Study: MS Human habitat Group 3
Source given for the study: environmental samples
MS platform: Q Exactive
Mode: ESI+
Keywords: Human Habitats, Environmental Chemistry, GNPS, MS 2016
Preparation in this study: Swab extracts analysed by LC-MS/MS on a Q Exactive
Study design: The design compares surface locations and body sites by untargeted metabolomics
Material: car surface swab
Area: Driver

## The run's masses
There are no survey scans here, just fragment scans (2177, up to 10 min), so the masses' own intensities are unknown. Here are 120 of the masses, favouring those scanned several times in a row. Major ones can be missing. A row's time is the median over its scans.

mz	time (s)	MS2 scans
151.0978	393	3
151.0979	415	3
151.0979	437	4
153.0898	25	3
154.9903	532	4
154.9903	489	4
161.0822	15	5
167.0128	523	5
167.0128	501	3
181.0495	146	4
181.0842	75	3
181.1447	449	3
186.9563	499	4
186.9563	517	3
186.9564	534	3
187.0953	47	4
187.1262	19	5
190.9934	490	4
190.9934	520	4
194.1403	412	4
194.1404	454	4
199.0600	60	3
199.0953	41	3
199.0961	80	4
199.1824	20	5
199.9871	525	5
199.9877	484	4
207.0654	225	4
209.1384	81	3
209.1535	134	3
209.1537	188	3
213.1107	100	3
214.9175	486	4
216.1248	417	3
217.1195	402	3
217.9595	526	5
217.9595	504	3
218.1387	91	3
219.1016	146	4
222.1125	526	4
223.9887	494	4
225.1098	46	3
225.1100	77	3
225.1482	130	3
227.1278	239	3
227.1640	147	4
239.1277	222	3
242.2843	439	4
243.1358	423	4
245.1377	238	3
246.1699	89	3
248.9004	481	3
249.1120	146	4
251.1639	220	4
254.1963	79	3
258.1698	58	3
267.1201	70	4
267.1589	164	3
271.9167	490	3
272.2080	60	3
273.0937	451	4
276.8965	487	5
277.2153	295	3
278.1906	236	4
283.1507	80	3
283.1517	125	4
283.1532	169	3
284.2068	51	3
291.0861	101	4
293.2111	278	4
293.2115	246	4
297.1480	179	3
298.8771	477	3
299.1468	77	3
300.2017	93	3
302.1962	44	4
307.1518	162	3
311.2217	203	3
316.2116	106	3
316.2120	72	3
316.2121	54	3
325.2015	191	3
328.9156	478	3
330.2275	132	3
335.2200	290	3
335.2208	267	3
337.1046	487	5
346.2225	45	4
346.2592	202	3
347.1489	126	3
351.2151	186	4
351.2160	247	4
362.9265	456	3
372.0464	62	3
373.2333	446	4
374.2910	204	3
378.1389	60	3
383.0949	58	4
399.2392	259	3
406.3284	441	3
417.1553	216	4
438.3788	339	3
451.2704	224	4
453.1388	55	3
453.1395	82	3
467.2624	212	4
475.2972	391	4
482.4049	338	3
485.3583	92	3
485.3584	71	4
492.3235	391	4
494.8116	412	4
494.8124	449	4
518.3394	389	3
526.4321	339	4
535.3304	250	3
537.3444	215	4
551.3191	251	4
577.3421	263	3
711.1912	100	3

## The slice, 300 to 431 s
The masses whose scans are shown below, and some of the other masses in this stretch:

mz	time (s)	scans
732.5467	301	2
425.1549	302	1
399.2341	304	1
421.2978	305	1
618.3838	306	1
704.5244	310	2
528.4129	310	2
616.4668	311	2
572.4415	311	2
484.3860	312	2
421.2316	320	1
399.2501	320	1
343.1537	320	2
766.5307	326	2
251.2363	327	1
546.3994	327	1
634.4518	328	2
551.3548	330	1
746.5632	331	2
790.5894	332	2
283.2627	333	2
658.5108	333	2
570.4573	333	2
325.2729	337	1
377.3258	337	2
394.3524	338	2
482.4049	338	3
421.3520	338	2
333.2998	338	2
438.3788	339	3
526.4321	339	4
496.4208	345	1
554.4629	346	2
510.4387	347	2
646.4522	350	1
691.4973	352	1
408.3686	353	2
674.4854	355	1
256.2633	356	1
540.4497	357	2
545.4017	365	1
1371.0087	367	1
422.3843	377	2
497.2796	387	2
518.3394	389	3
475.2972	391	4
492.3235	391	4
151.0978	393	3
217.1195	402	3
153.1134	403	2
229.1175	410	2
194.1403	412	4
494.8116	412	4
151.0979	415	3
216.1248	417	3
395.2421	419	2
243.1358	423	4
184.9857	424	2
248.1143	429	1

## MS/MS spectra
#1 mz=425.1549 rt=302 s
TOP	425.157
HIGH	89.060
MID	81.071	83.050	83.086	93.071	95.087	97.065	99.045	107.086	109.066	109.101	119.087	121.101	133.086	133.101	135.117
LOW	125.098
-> Fragments with one fitting formula: 135.117 C10H15+, 133.101 C10H13+, 133.086 C6H13O3+, 121.101 C9H13+, 109.101 C8H13+, 107.086 C8H11+, 99.045 C5H7O2+, 97.065 C6H9O+, 89.060 C4H9O2+, 83.086 C6H11+, 83.050 C5H7O+, 81.071 C6H9+. Often a marker: 133.086 (polyethylene glycol unit), 89.060 (polyethylene glycol unit); isomers are possible. No confident formula. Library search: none.

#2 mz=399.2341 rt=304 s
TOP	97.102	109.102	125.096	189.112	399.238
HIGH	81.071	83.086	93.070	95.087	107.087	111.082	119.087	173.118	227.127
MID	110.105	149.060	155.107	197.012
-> Fragments with one fitting formula: 173.118 C9H17O3+, 155.107 C9H15O2+, 109.102 C8H13+, 97.102 C7H13+, 93.070 C7H9+, 83.086 C6H11+, 81.071 C6H9+. No confident formula. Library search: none.

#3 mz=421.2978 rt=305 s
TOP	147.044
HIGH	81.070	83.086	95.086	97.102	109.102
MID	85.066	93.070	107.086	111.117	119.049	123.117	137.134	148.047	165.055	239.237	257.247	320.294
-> Formula candidates: C22H45O5S+, score 0.83. If right, neutral C22H44O5S, [M+H]+. Under C22H45O5S+: assigned product ions: 257.247 C16H33O2+, 239.237 C16H31O+, 123.117 C9H15+, 119.049 C8H7O+, 111.117 C8H15+, 109.102 C8H13+, 107.086 C8H11+, 97.102 C7H13+, 95.086 C7H11+, 93.070 C7H9+, 83.086 C6H11+, 81.070 C6H9+. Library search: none.

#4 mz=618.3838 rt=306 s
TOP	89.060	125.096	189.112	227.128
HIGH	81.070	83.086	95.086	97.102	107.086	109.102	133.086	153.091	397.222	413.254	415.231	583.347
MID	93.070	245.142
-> C31H56NO11+; most likely C31H52O11 as [M+NH4]+. No structure assigned.
Fragment ions: m/z 583.347 C31H51O10+ (H2O + NH3 lost); m/z 413.254 C22H37O7+; m/z 397.222 C21H33O7+; m/z 245.142 C15H19NO2+•; m/z 227.128 C12H19O4+; m/z 189.112 C9H17O4+; m/z 153.091 C9H13O2+; m/z 133.086 C6H13O3+; m/z 109.102 C8H13+; m/z 107.086 C8H11+; m/z 97.102 C7H13+; m/z 95.086 C7H11+; m/z 93.070 C7H9+; m/z 89.060 C4H9O2+; m/z 83.086 C6H11+; m/z 81.070 C6H9+

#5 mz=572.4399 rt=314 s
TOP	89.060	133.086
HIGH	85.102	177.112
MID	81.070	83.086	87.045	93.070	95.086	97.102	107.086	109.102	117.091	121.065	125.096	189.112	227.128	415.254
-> C28H62NO10+; most likely C28H58O10 as [M+NH4]+. No structure assigned.
Structure candidates for C28H58O10 [M+NH4]+, most likely first: CCCCCCCCCCOCCOCCOCCOCCOCCOCCOCCOCCOCCO 0.46; CC(C)CCCCCCCOCCOCCOCCOCCOCCOCCOCCOCCOCCO 0.05; none of these 0.49
Fragment ions: m/z 415.254 C18H39O10+; m/z 227.128 C12H19O4+; m/z 189.112 C9H17O4+; m/z 177.112 C8H17O4+; m/z 133.086 C6H13O3+; m/z 121.065 C8H9O+; m/z 117.091 C6H13O2+; m/z 109.102 C8H13+; m/z 107.086 C8H11+; m/z 97.102 C7H13+; m/z 95.086 C7H11+; m/z 93.070 C7H9+; m/z 89.060 C4H9O2+; m/z 87.045 C4H7O2+; m/z 85.102 C6H13+; m/z 83.086 C6H11+; m/z 81.070 C6H9+

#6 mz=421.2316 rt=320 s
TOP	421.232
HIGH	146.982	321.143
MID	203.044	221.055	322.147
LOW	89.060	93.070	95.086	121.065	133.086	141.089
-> C18H39NaO7P+; most likely C18H39O7P as [M+Na]+. No structure assigned. Class: Organic phosphoric acids and derivatives.
Structure candidates for C18H39O7P [M+Na]+, most likely first: Tri(butoxyethyl)phosphate, CCCCOCCOP(=O)(OCCOCCCC)OCCOCCCC 0.17; none of these 0.83
Fragment ions: m/z 421.232 precursor; m/z 321.143 C12H27NaO6P+; m/z 221.055 C6H15NaO5P+; m/z 203.044 C6H13NaO4P+; m/z 146.982 C2H5NaO4P+; m/z 141.089 C6H14NaO2+; m/z 133.086 C6H13O3+; m/z 121.065 C8H9O+; m/z 95.086 C7H11+; m/z 93.070 C7H9+; m/z 89.060 C4H9O2+

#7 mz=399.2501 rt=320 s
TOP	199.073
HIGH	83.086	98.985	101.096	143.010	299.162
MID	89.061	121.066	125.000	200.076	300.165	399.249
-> Comes out with scan 6, and together they fit one molecule, C18H39O7P, as [M+Na]+ there and [M+H]+ here. [M+H]+ of C18H39O7P. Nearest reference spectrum Tri(butoxyethyl)phosphate, CCCCOCCOP(=O)(OCCOCCCC)OCCOCCCC; the fit is partial, so an isomer is as likely.
Fragment ions: m/z 399.249 precursor; m/z 299.162 C12H28O6P+; m/z 199.073 C6H16O5P+; m/z 143.010 C2H8O5P+; m/z 125.000 C2H6O4P+; m/z 101.096 C6H13O+; m/z 98.985 H4O4P+; m/z 83.086 C6H11+

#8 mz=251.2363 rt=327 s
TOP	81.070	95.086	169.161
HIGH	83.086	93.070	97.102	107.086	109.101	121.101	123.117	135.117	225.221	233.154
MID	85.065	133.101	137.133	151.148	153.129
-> Fragments with one fitting formula: 151.148 C11H19+, 137.133 C10H17+, 135.117 C10H15+, 123.117 C9H15+, 121.101 C9H13+, 109.101 C8H13+, 107.086 C8H11+, 97.102 C7H13+, 95.086 C7H11+, 93.070 C7H9+, 85.065 C5H9O+, 83.086 C6H11+, 81.070 C6H9+. No confident formula. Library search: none.

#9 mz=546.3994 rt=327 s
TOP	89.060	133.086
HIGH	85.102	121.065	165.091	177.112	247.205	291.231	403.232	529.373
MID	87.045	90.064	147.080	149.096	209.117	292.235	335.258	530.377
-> Tentatively CCCCCCCCCc1ccc(OCCOCCOCCOCCOCCOCCOCCO)cc1 or a related isomer (C29H52O8, [M+NH4]+).
Structure candidates for C29H52O8 [M+NH4]+, most likely first: CCCCCCCCCc1ccc(OCCOCCOCCOCCOCCOCCOCCO)cc1 0.22; CCCCCCC(C)(C)c1ccc(OCCOCCOCCOCCOCCOCCOCCO)cc1 0.18; none of these 0.60
Fragment ions: m/z 529.373 C29H53O8+ (NH3 lost); m/z 403.232 C20H35O8+; m/z 291.231 C19H31O2+; m/z 247.205 C17H27O+; m/z 209.117 C12H17O3+; m/z 165.091 C10H13O2+; m/z 149.096 C10H13O+; m/z 147.080 C10H11O+; m/z 121.065 C8H9O+; m/z 87.045 C4H7O2+; m/z 85.102 C6H13+

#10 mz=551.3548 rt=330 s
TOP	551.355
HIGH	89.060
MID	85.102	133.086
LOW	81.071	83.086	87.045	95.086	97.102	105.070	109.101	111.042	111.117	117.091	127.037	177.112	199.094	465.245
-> Appears at about the same time as scan 9, and together they fit one molecule, C29H52O8, as [M+NH4]+ there and [M+Na]+ here. So this ion is probably C29H52NaO8+.
Structure candidates for C29H52O8 [M+Na]+, most likely first: CCCCCCC(C)(C)c1ccc(OCCOCCOCCOCCOCCOCCOCCO)cc1 0.36; CCCCCCCCCc1ccc(OCCOCCOCCOCCOCCOCCOCCO)cc1 0.05; none of these 0.59
Fragment ions: m/z 551.355 precursor; m/z 465.245 C23H38NaO8+ (C6H14 lost); m/z 199.094 C8H16NaO4+; m/z 127.037 C4H8NaO3+; m/z 117.091 C6H13O2+; m/z 111.117 C8H15+; m/z 111.042 C4H8NaO2+; m/z 109.101 C8H13+; m/z 105.070 C8H9+; m/z 97.102 C7H13+; m/z 95.086 C7H11+; m/z 87.045 C4H7O2+; m/z 85.102 C6H13+; m/z 83.086 C6H11+; m/z 81.071 C6H9+

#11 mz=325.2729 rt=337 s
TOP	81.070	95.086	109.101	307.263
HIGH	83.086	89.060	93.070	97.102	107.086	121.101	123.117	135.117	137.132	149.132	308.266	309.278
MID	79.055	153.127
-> Ion formula C20H37O3+; adduct and structure open.
Fragment ions: m/z 307.263 C20H35O2+ (H2O lost); m/z 153.127 C10H17O+; m/z 149.132 C11H17+; m/z 137.132 C10H17+; m/z 135.117 C10H15+; m/z 123.117 C9H15+; m/z 121.101 C9H13+; m/z 109.101 C8H13+; m/z 107.086 C8H11+; m/z 97.102 C7H13+; m/z 95.086 C7H11+; m/z 93.070 C7H9+; m/z 83.086 C6H11+; m/z 81.070 C6H9+; m/z 79.055 C6H7+

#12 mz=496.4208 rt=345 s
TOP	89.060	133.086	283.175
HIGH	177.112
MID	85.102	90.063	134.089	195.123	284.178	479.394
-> C26H58NO7+; most likely C26H54O7 as [M+NH4]+. No structure assigned.
Fragment ions: m/z 479.394 C26H55O7+ (NH3 lost); m/z 283.175 C12H27O7+; m/z 195.123 C8H19O5+; m/z 85.102 C6H13+

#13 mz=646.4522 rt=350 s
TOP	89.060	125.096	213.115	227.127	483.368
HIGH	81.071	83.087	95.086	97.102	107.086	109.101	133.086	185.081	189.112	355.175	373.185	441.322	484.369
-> Ion formula C34H64NO10+; adduct and structure open.
Fragment ions: m/z 483.368 C28H51O6+; m/z 441.322 C25H45O6+; m/z 373.185 C18H29O8+; m/z 355.175 C18H27O7+; m/z 227.127 C12H19O4+; m/z 213.115 C14H15NO+•; m/z 189.112 C9H17O4+; m/z 185.081 C9H13O4+; m/z 109.101 C8H13+; m/z 107.086 C8H11+; m/z 97.102 C7H13+; m/z 95.086 C7H11+; m/z 81.071 C6H9+

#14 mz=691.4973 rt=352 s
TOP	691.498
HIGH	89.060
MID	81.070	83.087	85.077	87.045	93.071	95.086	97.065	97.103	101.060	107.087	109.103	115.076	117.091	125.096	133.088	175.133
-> Tentatively CCCCCCCCCCCCCCCOCCOCCOCCOCCOCCOCCOCCOCCOCCOCCO or a related isomer (C35H72O11, [M+Na]+). Another ion of the same compound would help confirm this.
Fragment ions: m/z 691.498 precursor; m/z 175.133 C9H19O3+; m/z 117.091 C6H13O2+; m/z 115.076 C6H11O2+; m/z 101.060 C5H9O2+; m/z 97.065 C6H9O+; m/z 95.086 C7H11+; m/z 89.060 C4H9O2+; m/z 87.045 C4H7O2+; m/z 81.070 C6H9+

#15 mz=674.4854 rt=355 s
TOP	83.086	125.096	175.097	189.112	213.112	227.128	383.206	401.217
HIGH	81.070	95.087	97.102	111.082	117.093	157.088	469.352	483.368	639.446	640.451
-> Ion formula C36H68NO10+; adduct and structure open. Class: Glycerolipids.
Fragment ions: m/z 639.446 C36H63O9+ (H2O + NH3 lost); m/z 483.368 C28H51O6+; m/z 469.352 C27H49O6+; m/z 401.217 C20H33O8+; m/z 227.128 C12H19O4+; m/z 213.112 C11H17O4+; m/z 189.112 C9H17O4+; m/z 175.097 C8H15O4+; m/z 157.088 C11H11N+•; m/z 97.102 C7H13+; m/z 83.086 C6H11+; m/z 81.070 C6H9+

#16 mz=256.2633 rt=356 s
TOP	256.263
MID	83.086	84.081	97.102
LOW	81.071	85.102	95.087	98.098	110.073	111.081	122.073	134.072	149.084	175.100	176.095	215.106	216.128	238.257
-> Ion formula C16H34NO+; adduct and structure open.
Fragment ions: m/z 256.263 precursor; m/z 111.081 C7H11O+; m/z 97.102 C7H13+; m/z 84.081 C5H10N+; m/z 83.086 C6H11+

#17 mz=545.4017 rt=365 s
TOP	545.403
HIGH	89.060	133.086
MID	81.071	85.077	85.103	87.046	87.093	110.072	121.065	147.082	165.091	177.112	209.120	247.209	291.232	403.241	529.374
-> C28H58NaO8+; most likely C28H58O8 as [M+Na]+. No structure assigned. Another ion of the same compound would help confirm this.
Fragment ions: m/z 545.403 precursor; m/z 529.374 C27H54NaO8+ (CH4 lost); m/z 291.232 C19H31O2+; m/z 165.091 C10H13O2+; m/z 121.065 C8H9O+

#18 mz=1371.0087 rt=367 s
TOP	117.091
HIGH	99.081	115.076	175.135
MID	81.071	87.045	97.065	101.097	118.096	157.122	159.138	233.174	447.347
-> Ion formula C69H144NO24+; adduct and structure open.
Fragment ions: m/z 447.347 C28H47O4+; m/z 233.174 C12H25O4+; m/z 175.135 C12H17N+•; m/z 159.138 C9H19O2+; m/z 157.122 C9H17O2+; m/z 117.091 C6H13O2+; m/z 115.076 C6H11O2+; m/z 101.097 C6H13O+; m/z 99.081 C6H11O+; m/z 97.065 C6H9O+; m/z 87.045 C4H7O2+; m/z 81.071 C6H9+

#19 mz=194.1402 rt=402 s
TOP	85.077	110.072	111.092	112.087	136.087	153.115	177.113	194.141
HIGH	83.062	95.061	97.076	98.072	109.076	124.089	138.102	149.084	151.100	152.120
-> Ion formula C9H16N5+; adduct and structure open.
Fragment ions: m/z 194.141 precursor; m/z 138.102 C7H12N3+ (C2H4N2 lost); m/z 136.087 C7H10N3+ (C2H6N2 lost); m/z 112.087 C5H10N3+ (C4H6N2 lost); m/z 111.092 C6H11N2+ (C3H5N3 lost); m/z 110.072 C5H8N3+ (C4H8N2 lost); m/z 109.076 C6H9N2+ (C3H7N3 lost); m/z 98.072 C4H8N3+ (C5H8N2 lost); m/z 97.076 C5H9N2+ (C4H7N3 lost); m/z 95.061 C5H7N2+ (C4H9N3 lost); m/z 85.077 C4H9N2+

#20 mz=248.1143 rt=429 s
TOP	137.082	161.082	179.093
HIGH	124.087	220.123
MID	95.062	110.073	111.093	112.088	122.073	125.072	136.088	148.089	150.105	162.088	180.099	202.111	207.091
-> Tentative composition C11H14N5O2+.
Fragment ions: m/z 179.093 C8H11N4O+ (C3H3NO lost); m/z 161.082 C8H9N4+ (C3H5NO2 lost); m/z 137.082 C6H9N4+; m/z 136.088 C7H10N3+; m/z 124.087 C6H10N3+

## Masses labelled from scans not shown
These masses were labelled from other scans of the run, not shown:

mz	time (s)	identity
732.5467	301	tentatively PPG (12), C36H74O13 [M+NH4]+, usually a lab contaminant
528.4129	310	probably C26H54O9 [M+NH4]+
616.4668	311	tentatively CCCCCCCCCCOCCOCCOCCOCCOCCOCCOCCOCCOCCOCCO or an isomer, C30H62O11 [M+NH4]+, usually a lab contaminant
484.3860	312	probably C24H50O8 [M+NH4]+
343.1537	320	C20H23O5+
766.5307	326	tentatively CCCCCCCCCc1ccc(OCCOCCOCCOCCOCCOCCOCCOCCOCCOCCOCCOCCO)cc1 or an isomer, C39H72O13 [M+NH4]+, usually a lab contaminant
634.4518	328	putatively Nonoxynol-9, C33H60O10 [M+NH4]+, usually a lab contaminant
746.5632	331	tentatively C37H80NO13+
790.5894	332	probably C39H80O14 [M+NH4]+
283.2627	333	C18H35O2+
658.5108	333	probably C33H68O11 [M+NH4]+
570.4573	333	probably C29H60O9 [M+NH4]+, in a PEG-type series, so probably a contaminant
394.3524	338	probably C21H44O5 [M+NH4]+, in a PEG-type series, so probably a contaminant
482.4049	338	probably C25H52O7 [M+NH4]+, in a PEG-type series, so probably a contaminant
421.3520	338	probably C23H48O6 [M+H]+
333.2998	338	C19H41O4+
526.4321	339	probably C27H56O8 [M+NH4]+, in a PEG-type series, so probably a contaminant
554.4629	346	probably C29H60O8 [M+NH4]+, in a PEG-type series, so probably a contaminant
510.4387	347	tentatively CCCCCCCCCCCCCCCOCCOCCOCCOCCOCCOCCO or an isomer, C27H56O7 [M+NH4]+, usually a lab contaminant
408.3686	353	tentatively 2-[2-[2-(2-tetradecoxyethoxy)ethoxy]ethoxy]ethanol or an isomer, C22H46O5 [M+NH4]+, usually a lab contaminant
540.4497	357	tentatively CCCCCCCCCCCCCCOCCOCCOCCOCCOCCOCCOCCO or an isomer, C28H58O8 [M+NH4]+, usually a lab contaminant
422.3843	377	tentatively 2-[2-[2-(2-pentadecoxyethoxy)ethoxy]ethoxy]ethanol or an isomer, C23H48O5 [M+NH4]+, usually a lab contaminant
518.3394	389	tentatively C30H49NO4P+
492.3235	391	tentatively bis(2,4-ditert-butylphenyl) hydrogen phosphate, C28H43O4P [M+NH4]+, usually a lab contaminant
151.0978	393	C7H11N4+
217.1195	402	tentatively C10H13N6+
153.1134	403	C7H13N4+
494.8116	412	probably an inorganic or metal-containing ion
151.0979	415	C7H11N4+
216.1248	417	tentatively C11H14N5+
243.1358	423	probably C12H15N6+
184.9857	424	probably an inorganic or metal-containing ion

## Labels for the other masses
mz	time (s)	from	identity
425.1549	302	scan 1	unknown
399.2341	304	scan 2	unknown
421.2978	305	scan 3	unknown
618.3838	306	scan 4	probably C31H52O11 [M+NH4]+
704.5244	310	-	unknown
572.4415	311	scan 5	probably C28H58O10 [M+NH4]+
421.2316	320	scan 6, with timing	probably [M+Na]+ of the molecule that gives 399.2501 (tentatively Tri(butoxyethyl)phosphate or an isomer), usually a lab contaminant
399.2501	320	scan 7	tentatively Tri(butoxyethyl)phosphate or an isomer, C18H39O7P [M+H]+, usually a lab contaminant
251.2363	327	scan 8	unknown
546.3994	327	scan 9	tentatively CCCCCCCCCc1ccc(OCCOCCOCCOCCOCCOCCOCCO)cc1 or an isomer, C29H52O8 [M+NH4]+, usually a lab contaminant
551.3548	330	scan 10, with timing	probably [M+Na]+ of the molecule that gives 546.3994 (tentatively CCCCCCCCCc1ccc(OCCOCCOCCOCCOCCOCCOCCO)cc1 or an isomer), usually a lab contaminant
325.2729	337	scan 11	C20H37O3+
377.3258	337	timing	probably [M+H]+ of the molecule that gives 394.3524 (C21H44O5), in a PEG-type series, so probably a contaminant
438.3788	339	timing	probably [M+NH4]+ of the molecule that gives 421.3520 (C23H48O6)
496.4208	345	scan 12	probably C26H54O7 [M+NH4]+
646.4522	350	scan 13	C34H64NO10+
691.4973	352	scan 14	tentatively CCCCCCCCCCCCCCCOCCOCCOCCOCCOCCOCCOCCOCCOCCOCCO or an isomer, C35H72O11 [M+Na]+, usually a lab contaminant
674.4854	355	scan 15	C36H68NO10+
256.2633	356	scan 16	C16H34NO+
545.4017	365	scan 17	probably C28H58O8 [M+Na]+
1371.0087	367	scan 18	C69H144NO24+
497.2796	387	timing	probably [M+Na]+ of the molecule that gives 492.3235 (C28H43O4P), usually a lab contaminant
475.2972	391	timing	probably [M+H]+ of the molecule that gives 492.3235 (C28H43O4P), usually a lab contaminant
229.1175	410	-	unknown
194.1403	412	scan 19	C9H16N5+
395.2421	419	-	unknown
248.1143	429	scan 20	tentatively C11H14N5O2+

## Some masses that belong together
- At 320 s, 2 masses probably come from one molecule, tentatively Tri(butoxyethyl)phosphate or an isomer (C18H39O7P), usually a lab contaminant: 399.2501 [M+H]+ and 421.2316 [M+Na]+.
- At 327 s, 2 masses probably come from one molecule, tentatively CCCCCCCCCc1ccc(OCCOCCOCCOCCOCCOCCOCCO)cc1 or an isomer (C29H52O8), usually a lab contaminant: 546.3994 [M+NH4]+ and 551.3548 [M+Na]+.
- At 338 s, 2 masses probably come from one molecule, C21H44O5, in a PEG-type series, so probably a contaminant: 394.3524 [M+NH4]+ and 377.3258 [M+H]+.
- At 338 s, 2 masses probably come from one molecule, C23H48O6: 421.3520 [M+H]+ and 438.3788 [M+NH4]+.
- At 391 s, 3 masses probably come from one molecule, tentatively bis(2,4-ditert-butylphenyl) hydrogen phosphate (C28H43O4P), usually a lab contaminant: 492.3235 [M+NH4]+, 475.2972 [M+H]+ and 497.2796 [M+Na]+.